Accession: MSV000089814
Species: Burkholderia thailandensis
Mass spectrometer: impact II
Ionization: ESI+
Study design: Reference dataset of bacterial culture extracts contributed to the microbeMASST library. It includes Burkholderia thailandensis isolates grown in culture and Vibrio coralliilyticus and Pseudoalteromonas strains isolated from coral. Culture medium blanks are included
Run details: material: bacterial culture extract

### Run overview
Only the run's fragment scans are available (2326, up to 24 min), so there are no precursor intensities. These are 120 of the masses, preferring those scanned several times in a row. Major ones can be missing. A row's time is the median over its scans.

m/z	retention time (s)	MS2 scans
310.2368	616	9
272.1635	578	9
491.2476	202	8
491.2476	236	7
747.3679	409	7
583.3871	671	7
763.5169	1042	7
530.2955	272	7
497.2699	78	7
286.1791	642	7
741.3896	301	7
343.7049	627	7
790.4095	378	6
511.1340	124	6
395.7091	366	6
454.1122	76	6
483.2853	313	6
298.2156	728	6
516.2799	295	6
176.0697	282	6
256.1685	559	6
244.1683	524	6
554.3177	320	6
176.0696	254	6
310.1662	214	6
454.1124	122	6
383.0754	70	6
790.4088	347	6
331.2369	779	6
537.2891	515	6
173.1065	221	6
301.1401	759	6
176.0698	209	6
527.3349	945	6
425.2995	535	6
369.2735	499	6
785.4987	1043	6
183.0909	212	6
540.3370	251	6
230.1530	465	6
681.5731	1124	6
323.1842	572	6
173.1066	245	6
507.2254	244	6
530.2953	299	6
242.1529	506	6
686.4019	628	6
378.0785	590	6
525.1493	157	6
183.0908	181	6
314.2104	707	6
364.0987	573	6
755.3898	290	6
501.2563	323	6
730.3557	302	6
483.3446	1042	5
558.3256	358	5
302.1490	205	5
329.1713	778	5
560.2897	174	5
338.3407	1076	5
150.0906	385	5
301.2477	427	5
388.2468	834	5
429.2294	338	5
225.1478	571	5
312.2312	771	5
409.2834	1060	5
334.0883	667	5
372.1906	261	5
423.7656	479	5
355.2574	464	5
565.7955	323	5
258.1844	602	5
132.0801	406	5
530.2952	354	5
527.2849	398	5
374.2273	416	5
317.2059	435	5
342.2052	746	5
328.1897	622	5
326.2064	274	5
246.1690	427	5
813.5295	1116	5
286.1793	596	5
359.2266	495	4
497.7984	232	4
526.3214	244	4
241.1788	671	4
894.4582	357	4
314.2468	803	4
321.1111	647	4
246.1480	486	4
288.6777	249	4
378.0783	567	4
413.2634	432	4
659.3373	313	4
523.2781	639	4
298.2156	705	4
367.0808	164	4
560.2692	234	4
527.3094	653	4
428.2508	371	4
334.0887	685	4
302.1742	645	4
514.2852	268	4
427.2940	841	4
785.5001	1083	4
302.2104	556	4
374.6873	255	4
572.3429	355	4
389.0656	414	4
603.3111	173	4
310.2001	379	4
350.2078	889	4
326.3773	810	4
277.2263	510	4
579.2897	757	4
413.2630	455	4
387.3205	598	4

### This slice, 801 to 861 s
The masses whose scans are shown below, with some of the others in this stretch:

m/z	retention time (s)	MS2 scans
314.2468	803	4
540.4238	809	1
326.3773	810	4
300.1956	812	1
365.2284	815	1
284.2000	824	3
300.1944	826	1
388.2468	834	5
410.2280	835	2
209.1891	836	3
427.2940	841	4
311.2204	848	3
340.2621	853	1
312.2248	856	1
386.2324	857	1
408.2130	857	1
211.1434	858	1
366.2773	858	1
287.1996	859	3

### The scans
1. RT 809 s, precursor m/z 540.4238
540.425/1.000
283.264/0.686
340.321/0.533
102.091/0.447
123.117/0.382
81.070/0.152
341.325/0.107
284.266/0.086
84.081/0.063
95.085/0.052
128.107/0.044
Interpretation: Fragment formulas: 340.321 C21H42NO2+, 283.264 C18H35O2+, 123.117 C9H15+, 102.091 C5H12NO+. Ion formula C31H58NO6+; adduct and structure open. Confidence 0.99. Class: Fatty Acyls.

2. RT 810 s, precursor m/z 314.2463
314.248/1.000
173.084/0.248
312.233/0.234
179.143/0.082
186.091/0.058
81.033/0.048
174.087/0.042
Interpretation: Fragments: 186.091 C12H12NO+, 179.143 C12H19O+. Likely formula C21H31NO ([M+H]+, ion C21H32NO+). Confidence 0.99.
Possible structures for C21H31NO [M+H]+ (probability): 3-methyl-2-undecyl-1H-quinolin-4-one, CCCCCCCCCCCc1[nH]c2ccccc2c(=O)c1C (42%); 1-methyl-2-undecylquinolin-4-one, CCCCCCCCCCCc1cc(=O)c2ccccc2n1C (11%); 2-dodecan-2-yl-1H-quinolin-4-one, CCCCCCCCCCC(C)c1cc(=O)c2ccccc2[nH]1 (5%); 2-methyl-3-undecyl-1H-quinolin-4-one, CCCCCCCCCCCc1c(C)[nH]c2ccccc2c1=O (4%); 2-Dodecyl-1H-quinolin-4-one, CCCCCCCCCCCCc1cc(=O)c2ccccc2[nH]1 (4%); other (34%)

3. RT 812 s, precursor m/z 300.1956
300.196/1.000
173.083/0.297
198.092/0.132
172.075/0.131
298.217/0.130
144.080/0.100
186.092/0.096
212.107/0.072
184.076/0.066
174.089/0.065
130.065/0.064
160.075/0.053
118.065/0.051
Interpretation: Fragment formulas: 212.107 C14H14NO+, 198.092 C13H12NO+, 172.075 C11H10NO+, 144.080 C10H10N+. Likely formula C19H25NO2 ([M+H]+, ion C19H26NO2+). Confidence 0.96.
Possible structures for C19H25NO2 [M+H]+ (probability): 1-hydroxy-3-methyl-2-[(E)-non-2-enyl]quinolin-4-one, CCCCCCC=CCc1c(C)c(=O)c2ccccc2n1O (35%); other (65%)

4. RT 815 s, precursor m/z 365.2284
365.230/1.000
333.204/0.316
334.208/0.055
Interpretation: Mass differences fit CH4O to 333.204. Likely formula C19H34O5 ([M+Na]+, ion C19H34NaO5+). Confidence 0.97.

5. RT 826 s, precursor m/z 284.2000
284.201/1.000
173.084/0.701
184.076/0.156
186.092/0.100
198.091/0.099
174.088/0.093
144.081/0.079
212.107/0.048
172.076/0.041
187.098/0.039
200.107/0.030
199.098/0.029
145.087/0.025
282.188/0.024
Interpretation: Fragment formulas: 212.107 C14H14NO+, 198.091 C13H12NO+, 186.092 C12H12NO+, 184.076 C12H10NO+, 172.076 C11H10NO+, 144.081 C10H10N+. [M+H]+ of C19H25NO; best candidate, uncertain: 3-methyl-2-[(E)-non-2-enyl]-1H-quinolin-4-one, CCCCCCC=CCc1[nH]c2ccccc2c(=O)c1C. Confidence 0.62.
Possible structures for C19H25NO [M+H]+ (probability): 3-methyl-2-[(E)-non-2-enyl]-1H-quinolin-4-one, CCCCCCC=CCc1[nH]c2ccccc2c(=O)c1C (62%); 2-methyl-3-[(Z)-non-2-enyl]-1H-quinolin-4-one, CCCCCCC=CCc1c(C)[nH]c2ccccc2c1=O (6%); other (32%)

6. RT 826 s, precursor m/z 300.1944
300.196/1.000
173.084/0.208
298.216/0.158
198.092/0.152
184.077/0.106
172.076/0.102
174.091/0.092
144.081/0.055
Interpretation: Fragments: 198.092 C13H12NO+, 174.091 C11H12NO+, 172.076 C11H10NO+, 144.081 C10H10N+. Likely formula C19H25NO2 ([M+H]+, ion C19H26NO2+). Confidence 0.94.
Possible structures for C19H25NO2 [M+H]+ (probability): 1-hydroxy-3-methyl-2-[(E)-non-2-enyl]quinolin-4-one, CCCCCCC=CCc1c(C)c(=O)c2ccccc2n1O (34%); other (66%)

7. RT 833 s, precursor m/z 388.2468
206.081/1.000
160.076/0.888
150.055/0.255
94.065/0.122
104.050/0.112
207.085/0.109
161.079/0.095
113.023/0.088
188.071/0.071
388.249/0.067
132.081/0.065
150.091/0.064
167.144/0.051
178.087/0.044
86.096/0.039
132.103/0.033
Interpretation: Formula only (level 4): C23H33NO4, [M+H]+.

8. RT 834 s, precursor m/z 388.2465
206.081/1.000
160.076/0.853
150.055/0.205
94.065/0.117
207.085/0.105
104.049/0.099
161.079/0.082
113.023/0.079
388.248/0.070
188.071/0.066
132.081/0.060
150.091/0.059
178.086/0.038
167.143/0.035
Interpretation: Peaks explained: 206.081 C11H12NO3+, 160.076 C10H10NO+. Level 4: C23H33NO4 | [M+H]+.

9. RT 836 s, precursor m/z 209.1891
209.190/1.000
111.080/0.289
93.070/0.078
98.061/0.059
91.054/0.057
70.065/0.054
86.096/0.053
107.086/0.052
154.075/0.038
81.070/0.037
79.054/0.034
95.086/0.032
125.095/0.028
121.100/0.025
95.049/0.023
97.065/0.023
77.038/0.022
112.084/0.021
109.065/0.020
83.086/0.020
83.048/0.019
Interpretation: Small ions: 111.080 C7H11O+, 107.086 C8H11+, 93.070 C7H9+, 81.070 C6H9+, 79.054 C6H7+.

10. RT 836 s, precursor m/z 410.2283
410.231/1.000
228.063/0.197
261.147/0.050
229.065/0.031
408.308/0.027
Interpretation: Elutes with scan 7, and together they fit one molecule, C23H33NO4, as [M+H]+ there and [M+Na]+ here. So this ion is probably C23H33NNaO4+.

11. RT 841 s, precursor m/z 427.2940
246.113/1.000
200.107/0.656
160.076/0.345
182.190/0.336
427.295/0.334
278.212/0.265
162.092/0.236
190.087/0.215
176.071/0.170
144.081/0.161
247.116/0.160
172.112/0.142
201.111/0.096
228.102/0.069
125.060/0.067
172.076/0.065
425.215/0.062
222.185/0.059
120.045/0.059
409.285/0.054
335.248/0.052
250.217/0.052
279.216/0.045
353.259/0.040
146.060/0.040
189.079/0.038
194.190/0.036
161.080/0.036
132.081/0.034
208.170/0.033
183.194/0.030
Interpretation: Assigned product ions: 246.113 C14H16NO3+, 200.107 C13H14NO+, 182.190 C12H24N+, 160.076 C10H10NO+. C26H39N2O3+ fits the precursor's mass; [M+H]+ of C26H38N2O3. Structure not assigned.

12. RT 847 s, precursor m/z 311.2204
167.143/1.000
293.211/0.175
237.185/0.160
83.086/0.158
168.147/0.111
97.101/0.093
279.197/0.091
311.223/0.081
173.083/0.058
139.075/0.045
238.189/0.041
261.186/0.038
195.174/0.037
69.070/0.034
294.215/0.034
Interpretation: Fragments: 293.211 C18H29O3+, 237.185 C15H25O2+, 167.143 C11H19O+. Ion formula C18H31O4+; adduct and structure open. Confidence 0.96.

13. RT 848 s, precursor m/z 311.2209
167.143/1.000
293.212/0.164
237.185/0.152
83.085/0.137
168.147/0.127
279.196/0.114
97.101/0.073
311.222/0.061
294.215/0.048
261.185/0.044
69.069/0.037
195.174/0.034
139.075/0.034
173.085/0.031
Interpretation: Peaks explained: 293.212 C18H29O3+, 237.185 C15H25O2+, 167.143 C11H19O+, 83.085 C6H11+. Ion formula C18H31O4+; adduct and structure open. Confidence 0.96.

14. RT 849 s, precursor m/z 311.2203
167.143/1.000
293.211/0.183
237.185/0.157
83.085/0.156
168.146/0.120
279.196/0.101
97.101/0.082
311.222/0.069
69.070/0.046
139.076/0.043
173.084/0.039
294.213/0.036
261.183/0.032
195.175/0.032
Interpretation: Fragments: 293.211 C18H29O3+, 237.185 C15H25O2+, 167.143 C11H19O+, 83.085 C6H11+. Ion formula C18H31O4+; adduct and structure open. Confidence 0.96.

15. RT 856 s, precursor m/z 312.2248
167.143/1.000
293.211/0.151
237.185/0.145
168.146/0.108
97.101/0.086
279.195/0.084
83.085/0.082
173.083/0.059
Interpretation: Small ions: 97.101 C7H13+.

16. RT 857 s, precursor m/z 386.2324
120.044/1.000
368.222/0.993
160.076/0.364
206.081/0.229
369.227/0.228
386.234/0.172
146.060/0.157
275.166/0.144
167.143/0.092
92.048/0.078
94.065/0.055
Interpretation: Small ions: 167.143 C11H19O+, 94.065 C6H8N+.

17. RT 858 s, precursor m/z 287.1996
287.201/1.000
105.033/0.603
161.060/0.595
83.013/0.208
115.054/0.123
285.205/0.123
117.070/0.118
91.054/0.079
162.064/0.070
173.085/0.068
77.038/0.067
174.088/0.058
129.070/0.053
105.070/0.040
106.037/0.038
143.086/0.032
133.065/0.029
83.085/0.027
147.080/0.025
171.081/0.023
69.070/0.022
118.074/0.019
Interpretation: Assigned product ions: 161.060 C10H9O2+, 105.033 C7H5O+. Likely formula C19H26O2 ([M+H]+, ion C19H27O2+). Confidence 0.83.

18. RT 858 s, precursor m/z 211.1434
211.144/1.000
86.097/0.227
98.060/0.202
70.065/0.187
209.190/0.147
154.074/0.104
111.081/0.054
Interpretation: Assigned ions: 111.081 C7H11O+, 98.060 C5H8NO+, 86.097 C5H12N+, 70.065 C4H8N+. Likely formula C11H18N2O2 ([M+H]+, ion C11H19N2O2+). Confidence 0.96.
Possible structures for C11H18N2O2 [M+H]+ (probability): Cyclo(proline-leucine), CC(C)CC1NC(=O)C2CCCN2C1=O (47%); other (53%)

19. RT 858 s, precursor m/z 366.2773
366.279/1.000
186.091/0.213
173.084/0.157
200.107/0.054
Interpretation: Peaks explained: 200.107 C13H14NO+, 186.091 C12H12NO+. Likely formula C25H35NO ([M+H]+, ion C25H36NO+). Confidence 0.97.
Possible structures for C25H35NO [M+H]+ (probability): 1-methyl-2-[(6Z,9Z)-pentadeca-6,9-dienyl]quinolin-4-one, CCCCCC=CCC=CCCCCCc1cc(=O)c2ccccc2n1C (48%); other (52%)

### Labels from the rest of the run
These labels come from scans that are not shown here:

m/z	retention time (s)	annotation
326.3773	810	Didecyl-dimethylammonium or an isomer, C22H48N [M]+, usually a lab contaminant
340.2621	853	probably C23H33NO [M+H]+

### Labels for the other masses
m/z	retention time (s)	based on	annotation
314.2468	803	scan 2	probably C21H31NO [M+H]+
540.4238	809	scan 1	C31H58NO6+
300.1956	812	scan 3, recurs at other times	probably C19H25NO2 [M+H]+ (perhaps background, or a peak's tail)
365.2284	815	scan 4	probably C19H34O5 [M+Na]+
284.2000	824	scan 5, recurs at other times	tentatively 3-methyl-2-[(E)-non-2-enyl]-1H-quinolin-4-one, C19H25NO [M+H]+ (perhaps background, or a peak's tail)
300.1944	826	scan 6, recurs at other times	probably C19H25NO2 [M+H]+ (perhaps background, or a peak's tail)
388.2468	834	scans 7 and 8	probably C23H33NO4 [M+H]+
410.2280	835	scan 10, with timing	probably [M+Na]+ of the molecule that gives 388.2468 (C23H33NO4)
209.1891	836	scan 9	not assigned
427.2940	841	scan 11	probably C26H38N2O3 [M+H]+
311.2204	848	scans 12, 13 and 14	C18H31O4+
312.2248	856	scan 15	not assigned
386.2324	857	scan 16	not assigned
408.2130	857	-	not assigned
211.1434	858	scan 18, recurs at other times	probably C11H18N2O2 [M+H]+ (perhaps background, or a peak's tail)
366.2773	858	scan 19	probably C25H35NO [M+H]+
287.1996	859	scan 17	probably C19H26O2 [M+H]+

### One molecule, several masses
- At 834 s, 2 masses probably come from one molecule, C23H33NO4: 388.2468 [M+H]+ and 410.2280 [M+Na]+.